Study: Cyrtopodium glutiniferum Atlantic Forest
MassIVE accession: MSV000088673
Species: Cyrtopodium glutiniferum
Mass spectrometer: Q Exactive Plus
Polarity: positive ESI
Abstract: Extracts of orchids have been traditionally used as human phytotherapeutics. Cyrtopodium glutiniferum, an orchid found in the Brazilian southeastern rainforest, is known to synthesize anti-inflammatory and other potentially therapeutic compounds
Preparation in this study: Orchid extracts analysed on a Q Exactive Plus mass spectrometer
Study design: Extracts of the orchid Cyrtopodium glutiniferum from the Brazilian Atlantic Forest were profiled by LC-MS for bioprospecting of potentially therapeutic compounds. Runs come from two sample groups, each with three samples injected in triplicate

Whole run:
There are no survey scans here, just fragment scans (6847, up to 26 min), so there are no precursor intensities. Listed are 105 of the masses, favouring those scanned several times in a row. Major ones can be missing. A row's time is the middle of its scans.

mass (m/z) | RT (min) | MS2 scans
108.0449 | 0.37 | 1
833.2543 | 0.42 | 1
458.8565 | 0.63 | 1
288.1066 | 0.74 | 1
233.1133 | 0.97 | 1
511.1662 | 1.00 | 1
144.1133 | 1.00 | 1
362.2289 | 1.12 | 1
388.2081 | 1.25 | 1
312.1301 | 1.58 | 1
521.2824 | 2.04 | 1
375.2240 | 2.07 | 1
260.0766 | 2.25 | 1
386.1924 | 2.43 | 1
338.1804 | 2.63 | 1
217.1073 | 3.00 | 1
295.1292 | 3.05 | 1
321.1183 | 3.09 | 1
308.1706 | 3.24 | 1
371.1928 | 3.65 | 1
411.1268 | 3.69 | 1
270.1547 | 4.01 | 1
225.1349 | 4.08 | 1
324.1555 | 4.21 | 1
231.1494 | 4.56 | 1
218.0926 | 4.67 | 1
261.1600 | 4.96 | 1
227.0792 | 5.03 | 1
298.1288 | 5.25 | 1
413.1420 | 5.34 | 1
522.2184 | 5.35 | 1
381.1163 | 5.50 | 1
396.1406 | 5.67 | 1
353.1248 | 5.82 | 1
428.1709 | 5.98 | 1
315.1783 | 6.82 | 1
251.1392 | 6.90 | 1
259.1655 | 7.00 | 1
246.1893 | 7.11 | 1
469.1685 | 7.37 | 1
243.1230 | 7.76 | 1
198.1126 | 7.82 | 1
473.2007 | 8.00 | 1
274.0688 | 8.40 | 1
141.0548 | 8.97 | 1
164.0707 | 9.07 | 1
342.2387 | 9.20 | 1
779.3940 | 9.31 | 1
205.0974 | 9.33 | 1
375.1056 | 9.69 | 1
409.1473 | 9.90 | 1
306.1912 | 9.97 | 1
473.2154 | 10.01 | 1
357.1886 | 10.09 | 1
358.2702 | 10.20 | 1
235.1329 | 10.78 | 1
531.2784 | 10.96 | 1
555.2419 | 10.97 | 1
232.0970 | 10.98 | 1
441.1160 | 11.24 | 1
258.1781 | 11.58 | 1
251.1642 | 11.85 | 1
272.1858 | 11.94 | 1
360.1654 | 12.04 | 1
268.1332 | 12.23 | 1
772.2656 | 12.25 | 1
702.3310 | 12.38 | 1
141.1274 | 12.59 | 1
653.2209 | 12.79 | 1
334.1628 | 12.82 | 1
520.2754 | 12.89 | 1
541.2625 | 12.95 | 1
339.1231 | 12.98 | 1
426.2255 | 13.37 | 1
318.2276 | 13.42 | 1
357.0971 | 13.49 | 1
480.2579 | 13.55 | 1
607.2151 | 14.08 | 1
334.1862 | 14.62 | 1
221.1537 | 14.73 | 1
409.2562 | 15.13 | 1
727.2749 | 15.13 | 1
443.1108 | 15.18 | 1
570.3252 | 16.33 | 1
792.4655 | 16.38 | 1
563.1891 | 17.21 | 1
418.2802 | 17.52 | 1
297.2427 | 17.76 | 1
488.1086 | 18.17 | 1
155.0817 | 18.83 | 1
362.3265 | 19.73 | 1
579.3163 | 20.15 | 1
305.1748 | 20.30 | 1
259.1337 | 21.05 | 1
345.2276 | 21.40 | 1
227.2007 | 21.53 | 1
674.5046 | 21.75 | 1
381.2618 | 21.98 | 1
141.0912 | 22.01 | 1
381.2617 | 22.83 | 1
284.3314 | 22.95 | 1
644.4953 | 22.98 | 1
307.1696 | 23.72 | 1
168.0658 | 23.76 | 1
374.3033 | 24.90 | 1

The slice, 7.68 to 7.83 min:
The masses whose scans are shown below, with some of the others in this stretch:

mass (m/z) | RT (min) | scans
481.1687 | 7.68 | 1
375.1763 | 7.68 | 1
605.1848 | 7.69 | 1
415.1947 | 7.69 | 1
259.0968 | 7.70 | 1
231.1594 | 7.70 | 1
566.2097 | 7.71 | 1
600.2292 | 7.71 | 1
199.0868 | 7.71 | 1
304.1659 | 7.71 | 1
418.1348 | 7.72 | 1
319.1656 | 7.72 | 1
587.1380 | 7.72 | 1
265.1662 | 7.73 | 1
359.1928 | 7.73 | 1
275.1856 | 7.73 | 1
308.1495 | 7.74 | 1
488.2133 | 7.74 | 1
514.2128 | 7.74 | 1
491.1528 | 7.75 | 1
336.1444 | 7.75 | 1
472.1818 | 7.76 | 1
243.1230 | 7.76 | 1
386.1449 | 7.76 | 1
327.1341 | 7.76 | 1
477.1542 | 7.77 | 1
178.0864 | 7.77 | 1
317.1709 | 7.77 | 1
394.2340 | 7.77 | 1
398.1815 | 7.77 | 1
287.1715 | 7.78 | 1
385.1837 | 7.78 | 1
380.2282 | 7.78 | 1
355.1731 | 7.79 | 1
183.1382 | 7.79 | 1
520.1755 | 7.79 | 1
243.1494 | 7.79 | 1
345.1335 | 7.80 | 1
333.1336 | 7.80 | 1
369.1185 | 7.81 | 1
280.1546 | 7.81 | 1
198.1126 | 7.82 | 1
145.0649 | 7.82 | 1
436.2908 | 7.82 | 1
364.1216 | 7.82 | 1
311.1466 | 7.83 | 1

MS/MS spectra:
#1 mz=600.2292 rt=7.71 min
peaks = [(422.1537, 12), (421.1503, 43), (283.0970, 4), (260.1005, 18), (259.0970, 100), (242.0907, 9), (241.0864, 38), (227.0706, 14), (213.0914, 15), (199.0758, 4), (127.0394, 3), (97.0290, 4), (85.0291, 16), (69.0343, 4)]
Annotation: Likely formula C27H34O14 ([M+NH4]+, ion C27H38NO14+). (p = 1.00).
Fragment ions: 69.0343: C4H5O+; 85.0291: C4H5O2+; 199.0758: C13H11O2+; 213.0914: C14H13O2+; 227.0706: C14H11O3+; 241.0864: C15H13O3+; 259.0970: C15H15O4+; 283.0970: C17H15O4+; 421.1503: C21H25O9+ (loss of C6H13NO5)

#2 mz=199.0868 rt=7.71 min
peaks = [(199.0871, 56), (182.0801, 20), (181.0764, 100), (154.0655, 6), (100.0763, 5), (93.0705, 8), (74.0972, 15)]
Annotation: Likely formula C12H10N2O ([M+H]+, ion C12H11N2O+). (p = 0.97).
Structure candidates for C12H10N2O [M+H]+, most likely first: OCc1nccc2c1[nH]c1ccccc12 (0.18); 9H-pyrido[3,4-b]indol-3-ylmethanol, OCc1cc2c(cn1)[nH]c1ccccc12 (0.09); other (0.73)
Fragment ions: 154.0655: C11H8N+ (loss of CH3NO); 181.0764: C12H9N2+ (loss of H2O); 199.0871: precursor

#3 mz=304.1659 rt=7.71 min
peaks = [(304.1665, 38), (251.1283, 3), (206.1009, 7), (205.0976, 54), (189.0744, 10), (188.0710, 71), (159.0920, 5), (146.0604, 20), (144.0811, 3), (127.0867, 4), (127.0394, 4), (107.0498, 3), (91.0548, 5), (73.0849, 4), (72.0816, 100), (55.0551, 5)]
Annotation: Putatively Val-trp (C16H21N3O3, [M+H]+): CC(C)C(N)C(=O)NC(Cc1c[nH]c2ccccc12)C(=O)O.
Fragment ions: 55.0551: C4H7+; 72.0816: C4H10N+ valine immonium; 127.0867: C6H11N2O+ (loss of C10H11NO2); 144.0811: C10H10N+ (loss of C6H12N2O3); 146.0604: C9H8NO+ (loss of C7H14N2O2); 159.0920: C10H11N2+ tryptophan immonium; 188.0710: C11H10NO2+ (loss of C5H12N2O); 205.0976: C11H13N2O2+ (loss of C5H9NO); 304.1665: precursor

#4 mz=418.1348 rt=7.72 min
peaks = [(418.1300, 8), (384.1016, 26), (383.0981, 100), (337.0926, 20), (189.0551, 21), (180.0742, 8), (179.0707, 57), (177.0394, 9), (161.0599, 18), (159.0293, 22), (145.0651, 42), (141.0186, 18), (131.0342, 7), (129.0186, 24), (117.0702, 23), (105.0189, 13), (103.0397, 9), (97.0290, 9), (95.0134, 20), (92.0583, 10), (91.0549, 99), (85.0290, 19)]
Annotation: Likely formula C17H20O11 ([M+NH4]+, ion C17H24NO11+). (p = 0.99). Likely class: Organooxygen compounds.
Fragment ions: 85.0290: C4H5O2+; 91.0549: C7H7+; 95.0134: C5H3O2+; 97.0290: C5H5O2+; 103.0397: C4H7O3+; 105.0189: C3H5O4+; 117.0702: C9H9+; 129.0186: C5H5O4+; 131.0342: C5H7O4+; 141.0186: C6H5O4+; 145.0651: C10H9O+; 159.0293: C6H7O5+; 161.0599: C10H9O2+; 177.0394: C6H9O6+; 179.0707: C10H11O3+; 189.0551: C11H9O3+; 337.0926: C16H17O8+; 383.0981: C17H19O10+ (loss of H2O + NH3)

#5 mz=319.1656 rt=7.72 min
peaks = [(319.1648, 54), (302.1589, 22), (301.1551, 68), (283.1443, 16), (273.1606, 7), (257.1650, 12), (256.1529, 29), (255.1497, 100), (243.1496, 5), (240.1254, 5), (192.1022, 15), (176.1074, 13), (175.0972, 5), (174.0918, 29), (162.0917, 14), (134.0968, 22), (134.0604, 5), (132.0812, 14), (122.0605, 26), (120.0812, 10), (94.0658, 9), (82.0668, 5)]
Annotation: Likely formula C17H22N2O4 ([M+H]+, ion C17H23N2O4+). (p = 0.96).
Structure candidates for C17H22N2O4 [M+H]+, most likely first: O=Cc1ccc(CO)n1CCCCCn1c(C=O)ccc1CO (in silico) (0.11); CCc1c(Cc2[nH]c(C(=O)O)c(C)c2CC)[nH]c(C(=O)O)c1C (0.03); other (0.86)
Fragment ions: 94.0658: C6H8N+; 120.0812: C8H10N+ (loss of C9H13NO4); 122.0605: C7H8NO+ (loss of C10H15NO3); 132.0812: C9H10N+ (loss of C8H13NO4); 134.0604: C8H8NO+ (loss of C9H15NO3); 134.0968: C9H12N+ (loss of C8H11NO4); 162.0917: C10H12NO+ (loss of C7H11NO3); 174.0918: C11H12NO+ (loss of C6H11NO3); 176.1074: C11H14NO+ (loss of C6H9NO3); 192.1022: C11H14NO2+ (loss of C6H9NO2); 243.1496: C15H19N2O+ (loss of C2H4O3); 255.1497: C16H19N2O+ (loss of CH2O2 + H2O); 257.1650: C16H21N2O+ (loss of CH2O3); 273.1606: C16H21N2O2+ (loss of CH2O2); 301.1551: C17H21N2O3+ (loss of H2O); 319.1648: precursor

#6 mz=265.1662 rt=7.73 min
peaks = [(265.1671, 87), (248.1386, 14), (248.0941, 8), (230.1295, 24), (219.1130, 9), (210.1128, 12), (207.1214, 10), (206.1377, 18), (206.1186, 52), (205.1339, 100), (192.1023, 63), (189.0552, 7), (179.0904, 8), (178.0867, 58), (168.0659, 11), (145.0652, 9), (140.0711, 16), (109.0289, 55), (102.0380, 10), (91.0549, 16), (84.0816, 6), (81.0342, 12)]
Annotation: Ion C13H21N4O2+; neutral C13H20N4O2, RDBE 6; structure open.
Fragment ions: 81.0342: C5H5O+ (loss of C8H16N4O); 84.0816: C5H10N+ (loss of C8H11N3O2); 91.0549: C7H7+ (loss of C6H14N4O2); 109.0289: C6H5O2+ (loss of C7H16N4); 140.0711: C7H10NO2+ (loss of C6H11N3); 145.0652: C10H9O+ (loss of C3H12N4O); 178.0867: C10H12NO2+ (loss of C3H9N3); 192.1023: C11H14NO2+ (loss of C2H7N3); 205.1339: C12H17N2O+ (loss of CH4N2O); 206.1186: C12H16NO2+ (loss of CH5N3); 210.1128: C9H14N4O2+•; 219.1130: C12H15N2O2+ (loss of CH6N2); 230.1295: C13H16N3O+ (loss of H2O + NH3); 265.1671: precursor

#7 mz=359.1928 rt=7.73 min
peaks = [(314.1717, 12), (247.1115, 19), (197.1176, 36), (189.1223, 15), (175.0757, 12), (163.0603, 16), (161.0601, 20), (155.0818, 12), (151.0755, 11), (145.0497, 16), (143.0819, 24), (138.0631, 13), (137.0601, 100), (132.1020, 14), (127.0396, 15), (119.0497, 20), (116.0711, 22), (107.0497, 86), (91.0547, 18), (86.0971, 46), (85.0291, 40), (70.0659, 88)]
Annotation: Best ion formula, uncertain: C15H27N4O6+. The call may need more than this one scan. (p = 0.54).
Fragment ions: 70.0659: C4H8N+; 85.0291: C4H5O2+; 86.0971: C5H12N+; 91.0547: C7H7+; 107.0497: C7H7O+; 116.0711: C5H10NO2+; 119.0497: C8H7O+; 127.0396: C6H7O3+; 132.1020: C6H14NO2+; 137.0601: C8H9O2+; 143.0819: C6H11N2O2+; 145.0497: C6H9O4+; 151.0755: C9H11O2+; 155.0818: C7H11N2O2+; 161.0601: C10H9O2+; 163.0603: C6H11O5+ (loss of C9H16N4O); 175.0757: C11H11O2+; 197.1176: C11H17O3+ (loss of C4H10N4O3); 314.1717: C14H24N3O5+ (loss of CH3NO)

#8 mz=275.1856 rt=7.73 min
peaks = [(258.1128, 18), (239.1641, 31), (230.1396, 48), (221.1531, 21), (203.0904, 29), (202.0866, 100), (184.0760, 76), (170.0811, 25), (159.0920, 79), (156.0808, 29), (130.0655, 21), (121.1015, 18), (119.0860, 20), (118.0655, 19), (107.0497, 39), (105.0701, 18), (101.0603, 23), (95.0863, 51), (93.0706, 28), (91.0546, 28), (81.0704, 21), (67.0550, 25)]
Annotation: Neutral losses: 2 H2O to 239.1641. Fragments with one fitting formula: 159.0920 C10H11N2+, 130.0655 C9H8N+, 118.0655 C8H8N+, 101.0603 C5H9O2+, 95.0863 C7H11+, 81.0704 C6H9+. Commonly read as 159.0920 (tryptophan immonium), 130.0655 (indole methylene), though other structures fit. No confident formula. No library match.

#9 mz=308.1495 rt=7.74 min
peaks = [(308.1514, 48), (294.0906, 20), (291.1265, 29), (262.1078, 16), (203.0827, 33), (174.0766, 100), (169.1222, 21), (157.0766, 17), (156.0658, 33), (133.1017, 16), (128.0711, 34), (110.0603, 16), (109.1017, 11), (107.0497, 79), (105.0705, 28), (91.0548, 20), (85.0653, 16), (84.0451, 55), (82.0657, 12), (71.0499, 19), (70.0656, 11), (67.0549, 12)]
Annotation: Composition C16H22NO5+; not identified further. (p = 0.99).
Fragment ions: 67.0549: C5H7+; 70.0656: C4H8N+; 71.0499: C4H7O+; 82.0657: C5H8N+; 84.0451: C4H6NO+; 85.0653: C5H9O+; 91.0548: C7H7+; 105.0705: C8H9+; 107.0497: C7H7O+; 109.1017: C8H13+ (loss of C8H9NO5); 110.0603: C6H8NO+ (loss of C10H14O4); 128.0711: C6H10NO2+ (loss of C10H12O3); 133.1017: C10H13+ (loss of C6H9NO5); 156.0658: C7H10NO3+ (loss of C9H12O2); 169.1222: C10H17O2+ (loss of C6H5NO3); 174.0766: C7H12NO4+ (loss of C9H10O); 262.1078: C14H16NO4+ (loss of C2H6O); 308.1514: precursor

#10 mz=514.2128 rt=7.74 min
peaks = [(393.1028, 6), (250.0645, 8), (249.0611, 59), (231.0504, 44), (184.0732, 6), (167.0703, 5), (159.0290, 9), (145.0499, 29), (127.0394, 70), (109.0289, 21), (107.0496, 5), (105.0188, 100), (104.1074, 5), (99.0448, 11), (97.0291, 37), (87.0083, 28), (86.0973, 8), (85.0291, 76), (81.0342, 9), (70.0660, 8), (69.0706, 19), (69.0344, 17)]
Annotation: Likely formula C20H32O14 ([M+NH4]+, ion C20H36NO14+). (p = 0.99).
Fragment ions: 69.0344: C4H5O+; 69.0706: C5H9+; 81.0342: C5H5O+; 85.0291: C4H5O2+; 87.0083: C3H3O3+; 97.0291: C5H5O2+; 99.0448: C5H7O2+; 105.0188: C3H5O4+; 107.0496: C7H7O+; 109.0289: C6H5O2+; 127.0394: C6H7O3+; 145.0499: C6H9O4+; 159.0290: C6H7O5+; 167.0703: C9H11O3+; 231.0504: C9H11O7+; 249.0611: C9H13O8+

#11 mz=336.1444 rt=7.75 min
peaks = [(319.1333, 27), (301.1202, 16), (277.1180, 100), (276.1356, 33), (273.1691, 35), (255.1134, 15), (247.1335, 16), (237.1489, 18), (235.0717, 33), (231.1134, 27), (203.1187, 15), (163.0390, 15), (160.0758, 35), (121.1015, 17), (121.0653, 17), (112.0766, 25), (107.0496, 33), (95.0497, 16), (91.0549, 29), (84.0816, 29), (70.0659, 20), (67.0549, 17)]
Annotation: Best ion formula, uncertain: C17H22NO6+. (p = 0.58).
Fragment ions: 67.0549: C5H7+; 70.0659: C4H8N+; 84.0816: C5H10N+; 91.0549: C7H7+; 95.0497: C6H7O+; 107.0496: C7H7O+; 112.0766: C6H10NO+; 121.0653: C8H9O+; 121.1015: C9H13+; 160.0758: C10H10NO+ (loss of C7H12O5); 163.0390: C9H7O3+ (loss of C8H15NO3); 237.1489: C14H21O3+ (loss of C3HNO3); 247.1335: C15H19O3+ (loss of C2H3NO3)

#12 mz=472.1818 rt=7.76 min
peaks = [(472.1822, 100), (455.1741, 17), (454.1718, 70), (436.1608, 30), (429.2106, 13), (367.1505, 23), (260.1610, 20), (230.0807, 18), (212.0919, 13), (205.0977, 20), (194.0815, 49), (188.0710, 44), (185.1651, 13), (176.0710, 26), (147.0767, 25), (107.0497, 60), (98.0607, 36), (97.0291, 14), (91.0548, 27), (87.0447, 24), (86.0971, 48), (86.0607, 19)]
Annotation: Likely formula C21H29NO11 ([M+H]+, ion C21H30NO11+). (p = 0.85).
Fragment ions: 86.0607: C4H8NO+; 86.0971: C5H12N+; 87.0447: C4H7O2+; 91.0548: C7H7+; 97.0291: C5H5O2+; 98.0607: C5H8NO+; 107.0497: C7H7O+; 176.0710: C10H10NO2+; 188.0710: C11H10NO2+; 194.0815: C10H12NO3+; 212.0919: C10H14NO4+; 436.1608: C21H26NO9+ (loss of 2 H2O); 454.1718: C21H28NO10+ (loss of H2O); 472.1822: precursor

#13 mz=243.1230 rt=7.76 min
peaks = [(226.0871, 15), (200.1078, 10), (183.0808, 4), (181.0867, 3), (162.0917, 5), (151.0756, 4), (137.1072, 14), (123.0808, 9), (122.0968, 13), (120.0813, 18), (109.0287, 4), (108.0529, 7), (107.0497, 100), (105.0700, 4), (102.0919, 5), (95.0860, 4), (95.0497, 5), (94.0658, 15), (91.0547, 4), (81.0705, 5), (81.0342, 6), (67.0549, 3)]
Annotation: Fragments with one fitting formula: 123.0808 C8H11O+, 122.0968 C8H12N+, 120.0813 C8H10N+, 107.0497 C7H7O+, 102.0919 C5H12NO+, 95.0497 C6H7O+, 94.0658 C6H8N+, 81.0705 C6H9+, 81.0342 C5H5O+. Commonly read as 120.0813 (phenylalanine immonium), though other structures fit. Candidate ion formulas, none certain: C12H19O5+, score 0.40. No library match.

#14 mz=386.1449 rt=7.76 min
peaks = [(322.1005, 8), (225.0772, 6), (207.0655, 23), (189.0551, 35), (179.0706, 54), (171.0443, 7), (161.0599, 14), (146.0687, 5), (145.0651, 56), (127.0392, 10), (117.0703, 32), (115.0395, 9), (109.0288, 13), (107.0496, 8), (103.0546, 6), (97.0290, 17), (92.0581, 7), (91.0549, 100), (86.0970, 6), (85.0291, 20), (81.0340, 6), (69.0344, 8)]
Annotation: Composition C17H24NO9+; not identified further. (p = 0.98).
Fragment ions: 69.0344: C4H5O+; 81.0340: C5H5O+; 85.0291: C4H5O2+; 91.0549: C7H7+; 97.0290: C5H5O2+; 103.0546: C8H7+; 107.0496: C7H7O+; 109.0288: C6H5O2+; 115.0395: C5H7O3+; 117.0703: C9H9+; 127.0392: C6H7O3+; 145.0651: C10H9O+; 161.0599: C10H9O2+; 171.0443: C11H7O2+; 179.0706: C10H11O3+; 189.0551: C11H9O3+ (loss of C6H15NO6); 207.0655: C11H11O4+ (loss of C6H13NO5); 225.0772: C11H13O5+ (loss of C6H11NO4)

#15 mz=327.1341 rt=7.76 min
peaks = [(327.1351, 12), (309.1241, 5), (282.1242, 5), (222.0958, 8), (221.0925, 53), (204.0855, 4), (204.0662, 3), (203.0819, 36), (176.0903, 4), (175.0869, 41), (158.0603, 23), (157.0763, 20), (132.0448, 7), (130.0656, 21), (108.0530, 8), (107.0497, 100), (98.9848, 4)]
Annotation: Likely formula C18H18N2O4 ([M+H]+, ion C18H19N2O4+). (p = 0.97).
Fragment ions: 107.0497: C7H7O+; 130.0656: C9H8N+ (loss of C9H11NO4); 132.0448: C8H6NO+ (loss of C10H13NO3); 157.0763: C10H9N2+ (loss of C8H10O4); 158.0603: C10H8NO+ (loss of C8H11NO3); 175.0869: C10H11N2O+ (loss of C8H8O3); 203.0819: C11H11N2O2+ (loss of C7H8O2); 221.0925: C11H13N2O3+ (loss of C7H6O); 309.1241: C18H17N2O3+ (loss of H2O); 327.1351: precursor

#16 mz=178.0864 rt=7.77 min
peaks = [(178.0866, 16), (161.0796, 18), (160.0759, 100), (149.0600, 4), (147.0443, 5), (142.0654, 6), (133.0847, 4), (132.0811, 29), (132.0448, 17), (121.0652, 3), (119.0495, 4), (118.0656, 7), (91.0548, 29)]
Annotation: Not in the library, but it fragments like N-Methylanthranilic Acid (CNc1ccccc1C(=O)O) offset by +26.0157 = +C2H2. Likely C10H11NO2, observed as [M+H]+. Reads as C2H2 more (two carbons and a double bond). Treat the relationship as a lead only.
Fragment ions: 91.0548: C7H7+ (loss of C3H5NO2); 121.0652: C8H9O+ (loss of C2H3NO); 132.0448: C8H6NO+ (loss of C2H6O); 132.0811: C9H10N+ (loss of CH2O2); 142.0654: C10H8N+ (loss of 2 H2O); 160.0759: C10H10NO+ (loss of H2O); 178.0866: precursor

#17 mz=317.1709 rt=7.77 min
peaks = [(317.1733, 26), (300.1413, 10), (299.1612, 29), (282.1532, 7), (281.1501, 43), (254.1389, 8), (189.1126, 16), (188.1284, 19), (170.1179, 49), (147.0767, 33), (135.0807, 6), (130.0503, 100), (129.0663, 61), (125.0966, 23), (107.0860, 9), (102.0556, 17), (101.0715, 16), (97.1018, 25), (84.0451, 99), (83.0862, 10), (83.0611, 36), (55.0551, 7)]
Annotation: Likely formula C14H24N2O6 ([M+H]+, ion C14H25N2O6+). (p = 1.00).
Structure candidates for C14H24N2O6 [M+H]+, most likely first: NC(=O)CCC(NC(=O)CCCCCCCC(=O)O)C(=O)O (in silico) (0.20); other (0.80)
Fragment ions: 55.0551: C4H7+; 83.0611: C4H7N2+; 83.0862: C6H11+; 84.0451: C4H6NO+; 97.1018: C7H13+; 101.0715: C4H9N2O+; 102.0556: C4H8NO2+; 107.0860: C8H11+; 125.0966: C8H13O+ (loss of C6H12N2O5); 129.0663: C5H9N2O2+ (loss of C9H16O4); 130.0503: C5H8NO3+ (loss of C9H17NO3); 135.0807: C9H11O+ (loss of C5H14N2O5); 147.0767: C5H11N2O3+ (loss of C9H14O3); 170.1179: C9H16NO2+ (loss of C5H9NO4); 188.1284: C9H18NO3+ (loss of C5H7NO3); 189.1126: C9H17O4+ (loss of C5H8N2O2); 254.1389: C13H20NO4+ (loss of CH5NO2); 281.1501: C14H21N2O4+ (loss of 2 H2O); 299.1612: C14H23N2O5+ (loss of H2O); 317.1733: precursor

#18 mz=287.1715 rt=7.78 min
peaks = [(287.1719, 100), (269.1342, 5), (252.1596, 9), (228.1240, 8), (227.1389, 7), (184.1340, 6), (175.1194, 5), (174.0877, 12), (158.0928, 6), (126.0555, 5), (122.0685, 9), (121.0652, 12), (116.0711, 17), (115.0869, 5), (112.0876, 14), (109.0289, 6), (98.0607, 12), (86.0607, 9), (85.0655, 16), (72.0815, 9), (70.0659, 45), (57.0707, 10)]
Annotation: Likely formula C12H22N4O4 ([M+H]+, ion C12H23N4O4+). A better scan would help confirm this. (p = 0.91).
Fragment ions: 57.0707: C4H9+; 70.0659: C4H8N+; 72.0815: C4H10N+; 85.0655: C5H9O+; 86.0607: C4H8NO+; 98.0607: C5H8NO+ (loss of C7H15N3O3); 109.0289: C6H5O2+ (loss of C6H18N4O2); 112.0876: C5H10N3+ (loss of C7H13NO4); 115.0869: C5H11N2O+ (loss of C7H12N2O3); 116.0711: C5H10NO2+ (loss of C7H13N3O2); 121.0652: C8H9O+ (loss of C4H14N4O3); 126.0555: C6H8NO2+ (loss of C6H15N3O2); 158.0928: C6H12N3O2+ (loss of C6H11NO2); 174.0877: C6H12N3O3+ (loss of C6H11NO); 175.1194: C6H15N4O2+ (loss of C6H8O2); 184.1340: C10H18NO2+ (loss of C2H5N3O2); 228.1240: C11H18NO4+ (loss of CH5N3); 252.1596: C12H20N4O2+•; 287.1719: precursor

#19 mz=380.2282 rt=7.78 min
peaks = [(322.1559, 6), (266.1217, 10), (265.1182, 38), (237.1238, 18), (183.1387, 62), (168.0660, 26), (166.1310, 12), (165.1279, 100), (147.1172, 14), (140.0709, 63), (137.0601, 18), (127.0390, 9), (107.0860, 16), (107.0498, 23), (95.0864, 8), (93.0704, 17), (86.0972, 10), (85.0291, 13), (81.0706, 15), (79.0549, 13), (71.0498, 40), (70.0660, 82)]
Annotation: Composition C17H34NO8+; not identified further. (p = 0.97).
Fragment ions: 71.0498: C4H7O+; 79.0549: C6H7+; 81.0706: C6H9+; 85.0291: C4H5O2+; 93.0704: C7H9+; 95.0864: C7H11+; 107.0498: C7H7O+; 107.0860: C8H11+; 127.0390: C6H7O3+; 137.0601: C8H9O2+; 147.1172: C11H15+; 165.1279: C11H17O+; 168.0660: C8H10NO3+; 183.1387: C11H19O2+ (loss of C6H15NO6)

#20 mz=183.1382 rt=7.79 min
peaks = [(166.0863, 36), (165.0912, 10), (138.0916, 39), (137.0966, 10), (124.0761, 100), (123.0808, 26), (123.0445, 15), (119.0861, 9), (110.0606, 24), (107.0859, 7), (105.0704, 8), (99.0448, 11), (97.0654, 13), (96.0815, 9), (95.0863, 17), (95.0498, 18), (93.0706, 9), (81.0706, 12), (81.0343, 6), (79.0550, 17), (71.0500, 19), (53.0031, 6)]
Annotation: Likely formula C11H18O2 ([M+H]+, ion C11H19O2+). Some main peaks are unassigned, so the spectrum may be mixed.

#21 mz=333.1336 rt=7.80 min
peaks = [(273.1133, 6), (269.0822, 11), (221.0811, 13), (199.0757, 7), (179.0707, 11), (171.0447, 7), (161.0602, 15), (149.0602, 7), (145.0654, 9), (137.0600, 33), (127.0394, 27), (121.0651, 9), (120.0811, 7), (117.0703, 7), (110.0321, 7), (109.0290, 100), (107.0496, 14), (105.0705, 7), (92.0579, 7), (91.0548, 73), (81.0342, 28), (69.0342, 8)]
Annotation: Likely formula C18H20O6 ([M+H]+, ion C18H21O6+). (p = 0.78).
Fragment ions: 69.0342: C4H5O+; 81.0342: C5H5O+; 91.0548: C7H7+; 105.0705: C8H9+; 107.0496: C7H7O+; 109.0290: C6H5O2+; 117.0703: C9H9+; 121.0651: C8H9O+; 127.0394: C6H7O3+; 137.0600: C8H9O2+ (loss of C10H12O4); 145.0654: C10H9O+ (loss of C8H12O5); 149.0602: C9H9O2+ (loss of C9H12O4); 161.0602: C10H9O2+ (loss of C8H12O4); 171.0447: C11H7O2+ (loss of C7H14O4); 179.0707: C10H11O3+ (loss of C8H10O3); 199.0757: C13H11O2+ (loss of C5H10O4); 221.0811: C12H13O4+ (loss of C6H8O2); 269.0822: C16H13O4+; 273.1133: C16H17O4+ (loss of C2H4O2)

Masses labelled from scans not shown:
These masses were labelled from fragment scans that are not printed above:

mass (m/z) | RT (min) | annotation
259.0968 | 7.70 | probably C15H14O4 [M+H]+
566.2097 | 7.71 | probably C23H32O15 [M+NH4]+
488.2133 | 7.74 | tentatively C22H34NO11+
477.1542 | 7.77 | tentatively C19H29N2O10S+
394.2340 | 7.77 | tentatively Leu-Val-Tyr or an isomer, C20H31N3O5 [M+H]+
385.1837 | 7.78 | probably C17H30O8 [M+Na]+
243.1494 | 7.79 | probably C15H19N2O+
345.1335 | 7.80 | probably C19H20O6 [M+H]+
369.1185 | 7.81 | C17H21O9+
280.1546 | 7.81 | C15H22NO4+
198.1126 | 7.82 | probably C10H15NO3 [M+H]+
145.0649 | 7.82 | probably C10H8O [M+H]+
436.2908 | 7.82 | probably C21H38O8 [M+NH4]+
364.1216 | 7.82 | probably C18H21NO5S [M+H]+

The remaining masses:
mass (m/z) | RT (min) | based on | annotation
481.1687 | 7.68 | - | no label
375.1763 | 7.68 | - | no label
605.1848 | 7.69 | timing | probably [M+Na]+ of the molecule that gives 600.2292 (C27H34O14)
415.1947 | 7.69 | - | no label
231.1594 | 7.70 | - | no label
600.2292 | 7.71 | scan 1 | probably C27H34O14 [M+NH4]+
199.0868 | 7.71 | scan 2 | probably C12H10N2O [M+H]+
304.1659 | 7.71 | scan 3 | putatively Val-trp, C16H21N3O3 [M+H]+
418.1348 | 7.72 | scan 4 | probably C17H20O11 [M+NH4]+
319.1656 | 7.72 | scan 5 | probably C17H22N2O4 [M+H]+
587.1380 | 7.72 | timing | probably [M+K]+ of the molecule that gives 566.2097 (C23H32O15)
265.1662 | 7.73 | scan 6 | C13H21N4O2+
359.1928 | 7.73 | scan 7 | tentatively C15H27N4O6+
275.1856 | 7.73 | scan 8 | no label
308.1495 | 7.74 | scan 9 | C16H22NO5+
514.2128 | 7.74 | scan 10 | probably C20H32O14 [M+NH4]+
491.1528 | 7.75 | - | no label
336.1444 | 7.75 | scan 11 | tentatively C17H22NO6+
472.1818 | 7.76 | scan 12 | probably C21H29NO11 [M+H]+
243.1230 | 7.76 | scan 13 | no label
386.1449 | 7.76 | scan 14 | C17H24NO9+
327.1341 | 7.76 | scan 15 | probably C18H18N2O4 [M+H]+
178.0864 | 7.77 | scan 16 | probably C10H11NO2 [M+H]+
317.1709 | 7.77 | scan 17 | probably C14H24N2O6 [M+H]+
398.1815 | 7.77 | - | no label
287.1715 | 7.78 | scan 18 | probably C12H22N4O4 [M+H]+
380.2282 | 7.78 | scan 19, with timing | probably [M+NH4]+ of the molecule that gives 385.1837 (C17H30O8)
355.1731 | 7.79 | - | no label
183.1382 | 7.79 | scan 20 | probably C11H18O2 [M+H]+ (the spectrum may be mixed)
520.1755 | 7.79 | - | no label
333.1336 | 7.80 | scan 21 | probably C18H20O6 [M+H]+
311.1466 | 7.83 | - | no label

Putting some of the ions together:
- At 7.71 min, 2 masses probably come from one molecule, C23H32O15: 566.2097 [M+NH4]+ and 587.1380 [M+K]+.
- At 7.71 min, 2 masses probably come from one molecule, C27H34O14: 600.2292 [M+NH4]+ and 605.1848 [M+Na]+.
- At 7.78 min, 2 masses probably come from one molecule, C17H30O8: 385.1837 [M+Na]+ and 380.2282 [M+NH4]+.